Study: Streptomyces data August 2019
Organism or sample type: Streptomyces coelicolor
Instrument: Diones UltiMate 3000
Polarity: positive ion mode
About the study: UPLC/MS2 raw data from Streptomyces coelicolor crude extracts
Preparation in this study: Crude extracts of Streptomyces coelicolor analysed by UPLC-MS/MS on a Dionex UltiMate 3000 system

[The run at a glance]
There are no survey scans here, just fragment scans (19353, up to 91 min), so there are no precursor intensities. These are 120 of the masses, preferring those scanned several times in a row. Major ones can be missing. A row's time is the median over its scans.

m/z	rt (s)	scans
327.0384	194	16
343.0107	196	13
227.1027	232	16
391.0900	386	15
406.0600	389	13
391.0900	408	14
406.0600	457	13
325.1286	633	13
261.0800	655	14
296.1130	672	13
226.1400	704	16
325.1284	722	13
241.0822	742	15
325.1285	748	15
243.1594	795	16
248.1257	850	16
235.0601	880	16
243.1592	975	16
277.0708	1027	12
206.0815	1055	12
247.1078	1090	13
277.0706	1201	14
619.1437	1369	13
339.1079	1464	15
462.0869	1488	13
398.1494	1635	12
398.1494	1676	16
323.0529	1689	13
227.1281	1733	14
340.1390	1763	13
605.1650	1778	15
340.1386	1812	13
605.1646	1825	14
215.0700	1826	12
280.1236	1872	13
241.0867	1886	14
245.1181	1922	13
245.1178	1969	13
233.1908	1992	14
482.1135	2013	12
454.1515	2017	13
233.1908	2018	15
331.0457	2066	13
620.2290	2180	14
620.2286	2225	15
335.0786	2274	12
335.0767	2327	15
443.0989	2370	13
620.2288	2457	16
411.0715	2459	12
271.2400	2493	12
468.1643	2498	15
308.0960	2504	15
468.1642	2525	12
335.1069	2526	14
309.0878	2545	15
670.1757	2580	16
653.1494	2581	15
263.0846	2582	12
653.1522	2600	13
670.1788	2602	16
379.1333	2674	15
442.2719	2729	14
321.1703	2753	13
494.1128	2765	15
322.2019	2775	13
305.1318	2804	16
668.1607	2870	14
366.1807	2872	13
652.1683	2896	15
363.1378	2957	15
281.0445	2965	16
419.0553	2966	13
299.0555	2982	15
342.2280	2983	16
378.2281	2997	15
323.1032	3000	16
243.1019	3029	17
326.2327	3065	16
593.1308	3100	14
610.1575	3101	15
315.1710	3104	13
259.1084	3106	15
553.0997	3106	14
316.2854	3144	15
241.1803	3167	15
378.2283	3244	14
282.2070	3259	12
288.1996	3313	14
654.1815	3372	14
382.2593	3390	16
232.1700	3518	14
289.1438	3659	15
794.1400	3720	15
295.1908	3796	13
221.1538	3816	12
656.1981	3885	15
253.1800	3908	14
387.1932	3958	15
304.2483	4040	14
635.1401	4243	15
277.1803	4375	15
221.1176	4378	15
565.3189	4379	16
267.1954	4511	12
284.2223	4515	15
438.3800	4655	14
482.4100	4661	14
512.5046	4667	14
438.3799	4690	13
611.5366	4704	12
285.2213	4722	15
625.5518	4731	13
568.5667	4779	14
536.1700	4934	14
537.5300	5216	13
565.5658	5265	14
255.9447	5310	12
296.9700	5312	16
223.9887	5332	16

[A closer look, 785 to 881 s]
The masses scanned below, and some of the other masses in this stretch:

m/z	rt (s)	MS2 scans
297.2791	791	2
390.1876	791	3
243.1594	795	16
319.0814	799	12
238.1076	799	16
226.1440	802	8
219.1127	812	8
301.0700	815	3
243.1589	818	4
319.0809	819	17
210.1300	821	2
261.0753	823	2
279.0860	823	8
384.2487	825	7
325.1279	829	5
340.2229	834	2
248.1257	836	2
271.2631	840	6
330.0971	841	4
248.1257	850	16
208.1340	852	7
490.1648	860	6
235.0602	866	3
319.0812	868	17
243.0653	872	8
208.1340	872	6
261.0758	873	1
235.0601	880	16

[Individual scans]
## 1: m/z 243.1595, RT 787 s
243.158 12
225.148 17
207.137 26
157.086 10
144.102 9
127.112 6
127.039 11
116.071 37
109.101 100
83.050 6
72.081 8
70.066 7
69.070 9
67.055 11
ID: Likely formula C13H22O4 ([M+H]+, ion C13H23O4+).
Peak formulas, by exact mass:
- 67.055 = C5H7+ loss of C8H16O4
- 69.070 = C5H9+ loss of C8H14O4
- 83.050 = C5H7O+ loss of C8H16O3
- 109.101 = C8H13+ loss of C5H10O4
- 127.039 = C6H7O3+ loss of C7H16O
- 127.112 = C8H15O+ loss of C5H8O3
- 157.086 = C8H13O3+ loss of C5H10O
- 207.137 = C13H19O2+ loss of 2 H2O
- 225.148 = C13H21O3+ loss of H2O
- 243.158 = C13H23O4+ precursor

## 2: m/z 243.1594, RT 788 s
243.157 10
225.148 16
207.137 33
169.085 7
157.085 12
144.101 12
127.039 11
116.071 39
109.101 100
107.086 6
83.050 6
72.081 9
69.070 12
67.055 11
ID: Ion formula probably C13H23O4+.
Peak formulas, by exact mass:
- 67.055 = C5H7+ loss of C8H16O4
- 69.070 = C5H9+ loss of C8H14O4
- 83.050 = C5H7O+ loss of C8H16O3
- 107.086 = C8H11+ loss of C5H12O4
- 109.101 = C8H13+ loss of C5H10O4
- 127.039 = C6H7O3+ loss of C7H16O
- 157.085 = C8H13O3+ loss of C5H10O
- 169.085 = C9H13O3+ loss of C4H10O
- 207.137 = C13H19O2+ loss of 2 H2O
- 225.148 = C13H21O3+ loss of H2O
- 243.157 = C13H23O4+ precursor

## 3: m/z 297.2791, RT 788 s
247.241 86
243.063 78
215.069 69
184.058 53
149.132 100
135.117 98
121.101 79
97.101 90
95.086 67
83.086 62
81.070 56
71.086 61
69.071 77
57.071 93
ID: A weak lead: FA 18:1 methyl ester, C19H36O2, [M+H]+.
Peak formulas, by exact mass:
- 57.071 = C4H9+
- 69.071 = C5H9+
- 71.086 = C5H11+
- 81.070 = C6H9+
- 83.086 = C6H11+
- 95.086 = C7H11+
- 97.101 = C7H13+
- 121.101 = C9H13+
- 135.117 = C10H15+
- 149.132 = C11H17+
- 247.241 = C18H31+

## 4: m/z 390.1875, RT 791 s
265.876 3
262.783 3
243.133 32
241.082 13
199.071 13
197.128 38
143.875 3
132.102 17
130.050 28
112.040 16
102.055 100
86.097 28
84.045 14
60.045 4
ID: Likely formula C16H27N3O8 ([M+H]+, ion C16H28N3O8+).
Peak formulas, by exact mass:
- 60.045 = C2H6NO+
- 84.045 = C4H6NO+
- 86.097 = C5H12N+
- 102.055 = C4H8NO2+
- 112.040 = C5H6NO2+
- 130.050 = C5H8NO3+
- 132.102 = C6H14NO2+
- 197.128 = C10H17N2O2+ loss of C6H11NO6
- 199.071 = C8H11N2O4+ loss of C8H17NO4
- 241.082 = C10H13N2O5+ loss of C6H15NO3
- 243.133 = C11H19N2O4+ loss of C5H9NO4

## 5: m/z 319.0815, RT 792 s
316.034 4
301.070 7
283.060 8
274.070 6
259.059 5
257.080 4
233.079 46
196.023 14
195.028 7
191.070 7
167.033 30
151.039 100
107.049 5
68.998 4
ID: [M+H]+ of C16H14O7, probably Octoketide 4b, Cc1cc(O)cc2c1C(=O)CC(O)(Cc1cc(=O)cc(O)o1)O2.
Candidates for C16H14O7 [M+H]+, with the chance of each:
- 0.78 Octoketide 4b, Cc1cc(O)cc2c1C(=O)CC(O)(Cc1cc(=O)cc(O)o1)O2
- 0.05 Lecanoric Acid, Cc1cc(OC(=O)c2c(C)cc(O)cc2O)cc(O)c1C(=O)O
- 0.17 none of these
Peak formulas, by exact mass:
- 107.049 = C7H7O+
- 151.039 = C8H7O3+ loss of C8H8O4
- 167.033 = C8H7O4+ loss of C8H8O3
- 191.070 = C11H11O3+ loss of C5H4O4
- 195.028 = C9H7O5+ loss of C7H8O2
- 233.079 = C13H13O4+ loss of C3H2O3
- 257.080 = C15H13O4+ loss of CH2O3
- 259.059 = C14H11O5+ loss of C2H4O2
- 283.060 = C16H11O5+ loss of 2 H2O
- 301.070 = C16H13O6+ loss of H2O

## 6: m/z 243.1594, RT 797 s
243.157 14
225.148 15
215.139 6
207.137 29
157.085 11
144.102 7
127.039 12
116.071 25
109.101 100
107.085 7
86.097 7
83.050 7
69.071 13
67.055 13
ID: Likely formula C13H22O4 ([M+H]+, ion C13H23O4+).
Peak formulas, by exact mass:
- 67.055 = C5H7+ loss of C8H16O4
- 69.071 = C5H9+ loss of C8H14O4
- 83.050 = C5H7O+ loss of C8H16O3
- 107.085 = C8H11+ loss of C5H12O4
- 109.101 = C8H13+ loss of C5H10O4
- 127.039 = C6H7O3+ loss of C7H16O
- 157.085 = C8H13O3+ loss of C5H10O
- 207.137 = C13H19O2+ loss of 2 H2O
- 225.148 = C13H21O3+ loss of H2O
- 243.157 = C13H23O4+ precursor

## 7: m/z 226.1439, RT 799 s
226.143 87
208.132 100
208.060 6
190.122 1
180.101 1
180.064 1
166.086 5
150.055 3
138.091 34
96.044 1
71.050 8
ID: Composition C12H20NO3+; not identified further.
Peak formulas, by exact mass:
- 71.050 = C4H7O+ loss of C8H13NO2
- 138.091 = C8H12NO+ loss of C4H8O2
- 166.086 = C9H12NO2+ loss of C3H8O
- 208.132 = C12H18NO2+ loss of H2O
- 226.143 = C12H20NO3+ precursor

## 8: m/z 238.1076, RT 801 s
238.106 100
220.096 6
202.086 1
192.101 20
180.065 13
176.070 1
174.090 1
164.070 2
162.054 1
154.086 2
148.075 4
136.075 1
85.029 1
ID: Composition C12H16NO4+; not identified further.
Peak formulas, by exact mass:
- 85.029 = C4H5O2+ loss of C8H11NO2
- 136.075 = C8H10NO+ loss of C4H6O3
- 148.075 = C9H10NO+ loss of C3H6O3
- 154.086 = C8H12NO2+ loss of C4H4O2
- 164.070 = C9H10NO2+ loss of C3H6O2
- 174.090 = C11H12NO+ loss of CH2O2 + H2O
- 176.070 = C10H10NO2+ loss of C2H6O2
- 180.065 = C9H10NO3+ loss of C3H6O
- 192.101 = C11H14NO2+ loss of CH2O2
- 220.096 = C12H14NO3+ loss of H2O
- 238.106 = C12H16NO4+ precursor

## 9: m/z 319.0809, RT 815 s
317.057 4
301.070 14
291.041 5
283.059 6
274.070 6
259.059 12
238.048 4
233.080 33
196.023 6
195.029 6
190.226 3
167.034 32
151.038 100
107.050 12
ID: [M+H]+ of C16H14O7, probably Octoketide 4b, Cc1cc(O)cc2c1C(=O)CC(O)(Cc1cc(=O)cc(O)o1)O2.
Candidates for C16H14O7 [M+H]+, with the chance of each:
- 0.79 Octoketide 4b, Cc1cc(O)cc2c1C(=O)CC(O)(Cc1cc(=O)cc(O)o1)O2
- 0.05 Lecanoric Acid, Cc1cc(OC(=O)c2c(C)cc(O)cc2O)cc(O)c1C(=O)O
- 0.16 none of these
Peak formulas, by exact mass:
- 107.050 = C7H7O+
- 151.038 = C8H7O3+ loss of C8H8O4
- 167.034 = C8H7O4+ loss of C8H8O3
- 195.029 = C9H7O5+ loss of C7H8O2
- 233.080 = C13H13O4+ loss of C3H2O3
- 259.059 = C14H11O5+ loss of C2H4O2
- 283.059 = C16H11O5+ loss of 2 H2O
- 301.070 = C16H13O6+ loss of H2O

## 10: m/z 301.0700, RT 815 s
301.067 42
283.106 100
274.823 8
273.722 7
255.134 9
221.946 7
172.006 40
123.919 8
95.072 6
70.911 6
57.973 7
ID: Composition C16H13O6+; not identified further. This scan alone may not settle the call. Some main peaks are unassigned, so the spectrum may be mixed.

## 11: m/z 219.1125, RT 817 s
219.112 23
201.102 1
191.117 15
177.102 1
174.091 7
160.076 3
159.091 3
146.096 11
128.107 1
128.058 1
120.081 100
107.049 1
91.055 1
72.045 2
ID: Composition C12H15N2O2+; not identified further.
Candidates for C12H14N2O2 [M+H]+, with the chance of each:
- 0.46 Cyclo(L-Phe-Ala), CC1NC(=O)C(Cc2ccccc2)NC1=O
- 0.54 none of these
Peak formulas, by exact mass:
- 120.081 = C8H10N+ loss of C4H5NO2
- 146.096 = C10H12N+ loss of C2H3NO2
- 174.091 = C11H12NO+ loss of CH3NO
- 191.117 = C11H15N2O+ loss of CO
- 219.112 = C12H15N2O2+ precursor

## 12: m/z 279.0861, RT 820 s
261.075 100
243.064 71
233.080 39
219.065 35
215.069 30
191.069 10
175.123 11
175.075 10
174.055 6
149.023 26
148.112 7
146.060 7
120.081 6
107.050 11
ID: Likely formula C14H14O6 ([M+H]+, ion C14H15O6+).
Peak formulas, by exact mass:
- 107.050 = C7H7O+ loss of C7H8O5
- 149.023 = C8H5O3+ loss of C6H10O3
- 175.075 = C11H11O2+ loss of C3H4O4
- 215.069 = C13H11O3+ loss of CH2O2 + H2O
- 219.065 = C12H11O4+ loss of C2H4O2
- 233.080 = C13H13O4+ loss of CH2O2
- 243.064 = C14H11O4+ loss of 2 H2O
- 261.075 = C14H13O5+ loss of H2O

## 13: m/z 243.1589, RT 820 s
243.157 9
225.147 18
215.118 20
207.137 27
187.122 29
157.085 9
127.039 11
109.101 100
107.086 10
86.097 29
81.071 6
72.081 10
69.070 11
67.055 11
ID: Level 4: C13H22O4 | [M+H]+.
Peak formulas, by exact mass:
- 67.055 = C5H7+ loss of C8H16O4
- 69.070 = C5H9+ loss of C8H14O4
- 81.071 = C6H9+ loss of C7H14O4
- 107.086 = C8H11+ loss of C5H12O4
- 109.101 = C8H13+ loss of C5H10O4
- 127.039 = C6H7O3+ loss of C7H16O
- 157.085 = C8H13O3+ loss of C5H10O
- 207.137 = C13H19O2+ loss of 2 H2O
- 225.147 = C13H21O3+ loss of H2O
- 243.157 = C13H23O4+ precursor

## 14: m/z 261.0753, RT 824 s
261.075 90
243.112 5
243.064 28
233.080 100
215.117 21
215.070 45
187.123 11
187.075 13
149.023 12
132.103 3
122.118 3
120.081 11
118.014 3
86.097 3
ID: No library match. Ranked ion formulas (unconfirmed): C14H13O5+ 0.90. If right, neutral C14H12O5, [M+H]+. Assuming C14H13O5+: assigned product ions: 243.064 C14H11O4+, 233.080 C13H13O4+, 215.070 C13H11O3+, 187.075 C12H11O2+, 149.023 C8H5O3+. Neutral losses: H2O to 243.064, CO to 233.080, CH2O2 to 215.070, C2H2O3 to 187.075.

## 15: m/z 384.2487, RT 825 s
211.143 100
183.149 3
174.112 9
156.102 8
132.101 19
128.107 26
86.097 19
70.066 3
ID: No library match. Ranked ion formulas (unconfirmed): C19H34N3O5+ 0.66. If right, neutral C19H33N3O5, [M+H]+. Assuming C19H34N3O5+: assigned ions: 211.143 C11H19N2O2+, 174.112 C8H16NO3+, 156.102 C8H14NO2+, 132.101 C6H14NO2+, 128.107 C7H14NO+, 86.097 C5H12N+.

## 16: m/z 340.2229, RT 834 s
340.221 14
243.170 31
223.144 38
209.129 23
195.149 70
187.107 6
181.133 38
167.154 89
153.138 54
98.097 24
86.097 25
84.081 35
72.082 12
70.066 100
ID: Likely formula C17H29N3O4 ([M+H]+, ion C17H30N3O4+).
Peak formulas, by exact mass:
- 70.066 = C4H8N+
- 72.082 = C4H10N+
- 84.081 = C5H10N+
- 86.097 = C5H12N+
- 98.097 = C6H12N+
- 153.138 = C9H17N2+ loss of C8H13NO4
- 167.154 = C10H19N2+ loss of C7H11NO4
- 181.133 = C10H17N2O+ loss of C7H13NO3
- 187.107 = C8H15N2O3+ loss of C9H15NO
- 195.149 = C11H19N2O+ loss of C6H11NO3
- 209.129 = C11H17N2O2+ loss of C6H13NO2
- 223.144 = C12H19N2O2+ loss of C5H11NO2
- 243.170 = C12H23N2O3+ loss of C5H7NO
- 340.221 = C17H30N3O4+ precursor

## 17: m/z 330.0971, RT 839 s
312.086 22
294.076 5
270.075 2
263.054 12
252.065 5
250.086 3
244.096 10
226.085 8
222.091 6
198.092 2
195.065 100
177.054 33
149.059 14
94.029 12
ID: Likely formula C17H15NO6 ([M+H]+, ion C17H16NO6+).
Peak formulas, by exact mass:
- 94.029 = C5H4NO+
- 149.059 = C9H9O2+ loss of C8H7NO4
- 177.054 = C10H9O3+ loss of C7H7NO3
- 195.065 = C10H11O4+ loss of C7H5NO2
- 222.091 = C15H12NO+ loss of C2H4O5
- 226.085 = C14H12NO2+ loss of C3H4O4
- 244.096 = C14H14NO3+ loss of C3H2O3
- 252.065 = C15H10NO3+ loss of C2H6O3
- 263.054 = C13H11O6+ loss of C4H5N
- 294.076 = C17H12NO4+ loss of 2 H2O
- 312.086 = C17H14NO5+ loss of H2O

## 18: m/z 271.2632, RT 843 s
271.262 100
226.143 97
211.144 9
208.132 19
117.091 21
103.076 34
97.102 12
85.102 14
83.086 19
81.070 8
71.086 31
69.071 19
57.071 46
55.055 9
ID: Likely formula C17H34O2 ([M+H]+, ion C17H35O2+).
Candidates for C17H34O2 [M+H]+, with the chance of each:
- 0.10 Methyl hexadecanoate, CCCCCCCCCCCCCCCC(=O)OC
- 0.90 none of these
Peak formulas, by exact mass:
- 55.055 = C4H7+
- 57.071 = C4H9+
- 69.071 = C5H9+
- 71.086 = C5H11+
- 81.070 = C6H9+
- 83.086 = C6H11+ loss of C11H24O2
- 85.102 = C6H13+ loss of C11H22O2
- 97.102 = C7H13+ loss of C10H22O2
- 103.076 = C5H11O2+ loss of C12H24
- 117.091 = C6H13O2+ loss of C11H22
- 271.262 = C17H35O2+ precursor

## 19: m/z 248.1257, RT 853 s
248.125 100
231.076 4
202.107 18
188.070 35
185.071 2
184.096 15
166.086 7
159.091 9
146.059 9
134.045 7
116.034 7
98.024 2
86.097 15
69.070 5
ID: Composition C12H19NNaO3+; not identified further. Another ion of the same compound would help confirm this.

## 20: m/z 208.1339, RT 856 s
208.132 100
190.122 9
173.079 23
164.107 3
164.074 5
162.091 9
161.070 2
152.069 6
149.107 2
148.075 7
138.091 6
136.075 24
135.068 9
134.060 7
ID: Composition C12H18NO2+; not identified further.
Peak formulas, by exact mass:
- 134.060 = C8H8NO+ loss of C4H10O
- 135.068 = C8H9NO+•
- 136.075 = C8H10NO+ loss of C4H8O
- 138.091 = C8H12NO+ loss of C4H6O
- 148.075 = C9H10NO+ loss of C3H8O
- 162.091 = C10H12NO+ loss of C2H6O
- 164.107 = C10H14NO+ loss of C2H4O
- 190.122 = C12H16NO+ loss of H2O
- 208.132 = C12H18NO2+ precursor

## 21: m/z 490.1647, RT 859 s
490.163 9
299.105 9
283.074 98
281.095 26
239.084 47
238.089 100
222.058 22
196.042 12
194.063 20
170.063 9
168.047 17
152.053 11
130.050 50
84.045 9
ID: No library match. Ranked ion formulas (unconfirmed): C23H28N3O7S+ 0.11. By mass alone: 130.050 C5H8NO3+, 84.045 C4H6NO+.

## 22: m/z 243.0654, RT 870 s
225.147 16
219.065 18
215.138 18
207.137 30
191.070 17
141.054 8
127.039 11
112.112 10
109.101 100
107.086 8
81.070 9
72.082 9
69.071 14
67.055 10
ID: Composition C14H11O4+; not identified further. Another ion of the same compound would help confirm this. Some main peaks are unassigned, so the spectrum may be mixed.

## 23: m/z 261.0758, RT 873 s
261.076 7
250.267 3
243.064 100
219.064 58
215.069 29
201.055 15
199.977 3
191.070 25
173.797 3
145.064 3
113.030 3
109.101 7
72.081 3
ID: Likely formula C14H12O5 ([M+H]+, ion C14H13O5+).
Candidates for C14H12O5 [M+H]+, with the chance of each:
- 0.12 O=C1CC(O)Cc2cc3cc(O)cc(O)c3c(O)c21 (in silico)
- 0.04 CC(=O)c1c(O)cccc1Cc1cc(O)cc(=O)o1 (in silico)
- 0.84 none of these
Peak formulas, by exact mass:
- 191.070 = C11H11O3+ loss of C3H2O2
- 201.055 = C12H9O3+ loss of C2H4O2
- 215.069 = C13H11O3+ loss of CH2O2
- 219.064 = C12H11O4+ loss of C2H2O
- 243.064 = C14H11O4+ loss of H2O
- 261.076 = C14H13O5+ precursor

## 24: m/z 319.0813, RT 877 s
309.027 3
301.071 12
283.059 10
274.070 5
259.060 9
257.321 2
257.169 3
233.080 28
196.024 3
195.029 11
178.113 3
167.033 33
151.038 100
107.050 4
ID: [M+H]+ of C16H14O7, probably Octoketide 4b, Cc1cc(O)cc2c1C(=O)CC(O)(Cc1cc(=O)cc(O)o1)O2.
Candidates for C16H14O7 [M+H]+, with the chance of each:
- 0.79 Octoketide 4b, Cc1cc(O)cc2c1C(=O)CC(O)(Cc1cc(=O)cc(O)o1)O2
- 0.05 Lecanoric Acid, Cc1cc(OC(=O)c2c(C)cc(O)cc2O)cc(O)c1C(=O)O
- 0.16 none of these
Peak formulas, by exact mass:
- 107.050 = C7H7O+
- 151.038 = C8H7O3+ loss of C8H8O4
- 167.033 = C8H7O4+ loss of C8H8O3
- 195.029 = C9H7O5+ loss of C7H8O2
- 233.080 = C13H13O4+ loss of C3H2O3
- 259.060 = C14H11O5+ loss of C2H4O2
- 283.059 = C16H11O5+ loss of 2 H2O
- 301.071 = C16H13O6+ loss of H2O

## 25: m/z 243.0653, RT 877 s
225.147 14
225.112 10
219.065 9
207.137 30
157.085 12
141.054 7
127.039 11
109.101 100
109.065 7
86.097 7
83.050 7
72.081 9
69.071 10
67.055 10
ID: Composition C14H11O4+; not identified further. Possibly formed in the source. Some main peaks are unassigned, so the spectrum may be mixed.

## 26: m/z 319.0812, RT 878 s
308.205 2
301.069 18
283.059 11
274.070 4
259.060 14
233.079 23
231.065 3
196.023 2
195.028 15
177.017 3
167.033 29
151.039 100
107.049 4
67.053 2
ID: [M+H]+ of C16H14O7, probably Octoketide 4b, Cc1cc(O)cc2c1C(=O)CC(O)(Cc1cc(=O)cc(O)o1)O2.
Candidates for C16H14O7 [M+H]+, with the chance of each:
- 0.79 Octoketide 4b, Cc1cc(O)cc2c1C(=O)CC(O)(Cc1cc(=O)cc(O)o1)O2
- 0.05 Lecanoric Acid, Cc1cc(OC(=O)c2c(C)cc(O)cc2O)cc(O)c1C(=O)O
- 0.16 none of these
Peak formulas, by exact mass:
- 107.049 = C7H7O+
- 151.039 = C8H7O3+ loss of C8H8O4
- 167.033 = C8H7O4+ loss of C8H8O3
- 195.028 = C9H7O5+ loss of C7H8O2
- 233.079 = C13H13O4+ loss of C3H2O3
- 259.060 = C14H11O5+ loss of C2H4O2
- 283.059 = C16H11O5+ loss of 2 H2O
- 301.069 = C16H13O6+ loss of H2O

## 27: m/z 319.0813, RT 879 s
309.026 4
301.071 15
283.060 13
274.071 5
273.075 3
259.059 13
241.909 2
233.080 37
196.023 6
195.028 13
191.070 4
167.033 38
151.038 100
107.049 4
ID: [M+H]+ of C16H14O7, probably SEK-4b, Cc1cc(O)cc2c1C(=O)CC(O)(Cc1cc(O)cc(=O)o1)O2.
Candidates for C16H14O7 [M+H]+, with the chance of each:
- 0.78 SEK-4b, Cc1cc(O)cc2c1C(=O)CC(O)(Cc1cc(O)cc(=O)o1)O2
- 0.04 Cc1cc(O)cc2oc(CC(=O)CC(=O)CC(=O)O)cc(=O)c12
- 0.18 none of these
Peak formulas, by exact mass:
- 151.038 = C8H7O3+ loss of C8H8O4
- 167.033 = C8H7O4+ loss of C8H8O3
- 195.028 = C9H7O5+ loss of C7H8O2
- 233.080 = C13H13O4+ loss of C3H2O3
- 259.059 = C14H11O5+ loss of C2H4O2
- 283.060 = C16H11O5+ loss of 2 H2O
- 301.071 = C16H13O6+ loss of H2O

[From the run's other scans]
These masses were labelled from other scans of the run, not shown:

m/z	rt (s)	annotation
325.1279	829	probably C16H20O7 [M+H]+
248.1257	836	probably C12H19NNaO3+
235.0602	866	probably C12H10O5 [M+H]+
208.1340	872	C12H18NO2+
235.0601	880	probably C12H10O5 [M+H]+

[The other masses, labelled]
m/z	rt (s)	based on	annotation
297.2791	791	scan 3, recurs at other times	tentatively FA 18:1 methyl ester, C19H36O2 [M+H]+ (perhaps background, or a peak's tail)
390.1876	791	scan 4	probably C16H27N3O8 [M+H]+
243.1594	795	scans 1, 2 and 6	probably C13H22O4 [M+H]+
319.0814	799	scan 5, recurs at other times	likely Octoketide 4b, C16H14O7 [M+H]+ (perhaps background, or a peak's tail)
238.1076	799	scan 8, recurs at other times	C12H16NO4+ (perhaps background, or a peak's tail)
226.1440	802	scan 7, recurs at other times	C12H20NO3+ (perhaps background, or a peak's tail)
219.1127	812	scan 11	C12H15N2O2+
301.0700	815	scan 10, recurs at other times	probably C16H13O6+ (the spectrum may be mixed) (perhaps background, or a peak's tail)
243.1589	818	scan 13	probably C13H22O4 [M+H]+
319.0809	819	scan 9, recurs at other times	likely Octoketide 4b, C16H14O7 [M+H]+ (perhaps background, or a peak's tail)
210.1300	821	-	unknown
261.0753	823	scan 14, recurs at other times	unknown (perhaps background, or a peak's tail)
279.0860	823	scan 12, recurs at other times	probably C14H14O6 [M+H]+ (perhaps background, or a peak's tail)
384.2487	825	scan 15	unknown
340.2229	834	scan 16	probably C17H29N3O4 [M+H]+
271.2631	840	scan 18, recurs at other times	probably C17H34O2 [M+H]+ (perhaps background, or a peak's tail)
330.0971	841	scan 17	probably C17H15NO6 [M+H]+
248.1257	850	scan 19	probably C12H19NNaO3+
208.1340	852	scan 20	C12H18NO2+
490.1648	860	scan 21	unknown
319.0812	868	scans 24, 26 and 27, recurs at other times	likely Octoketide 4b, C16H14O7 [M+H]+ (perhaps background, or a peak's tail)
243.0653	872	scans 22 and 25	probably C14H11O4+ (the spectrum may be mixed)
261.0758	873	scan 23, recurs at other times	probably C14H12O5 [M+H]+ (perhaps background, or a peak's tail)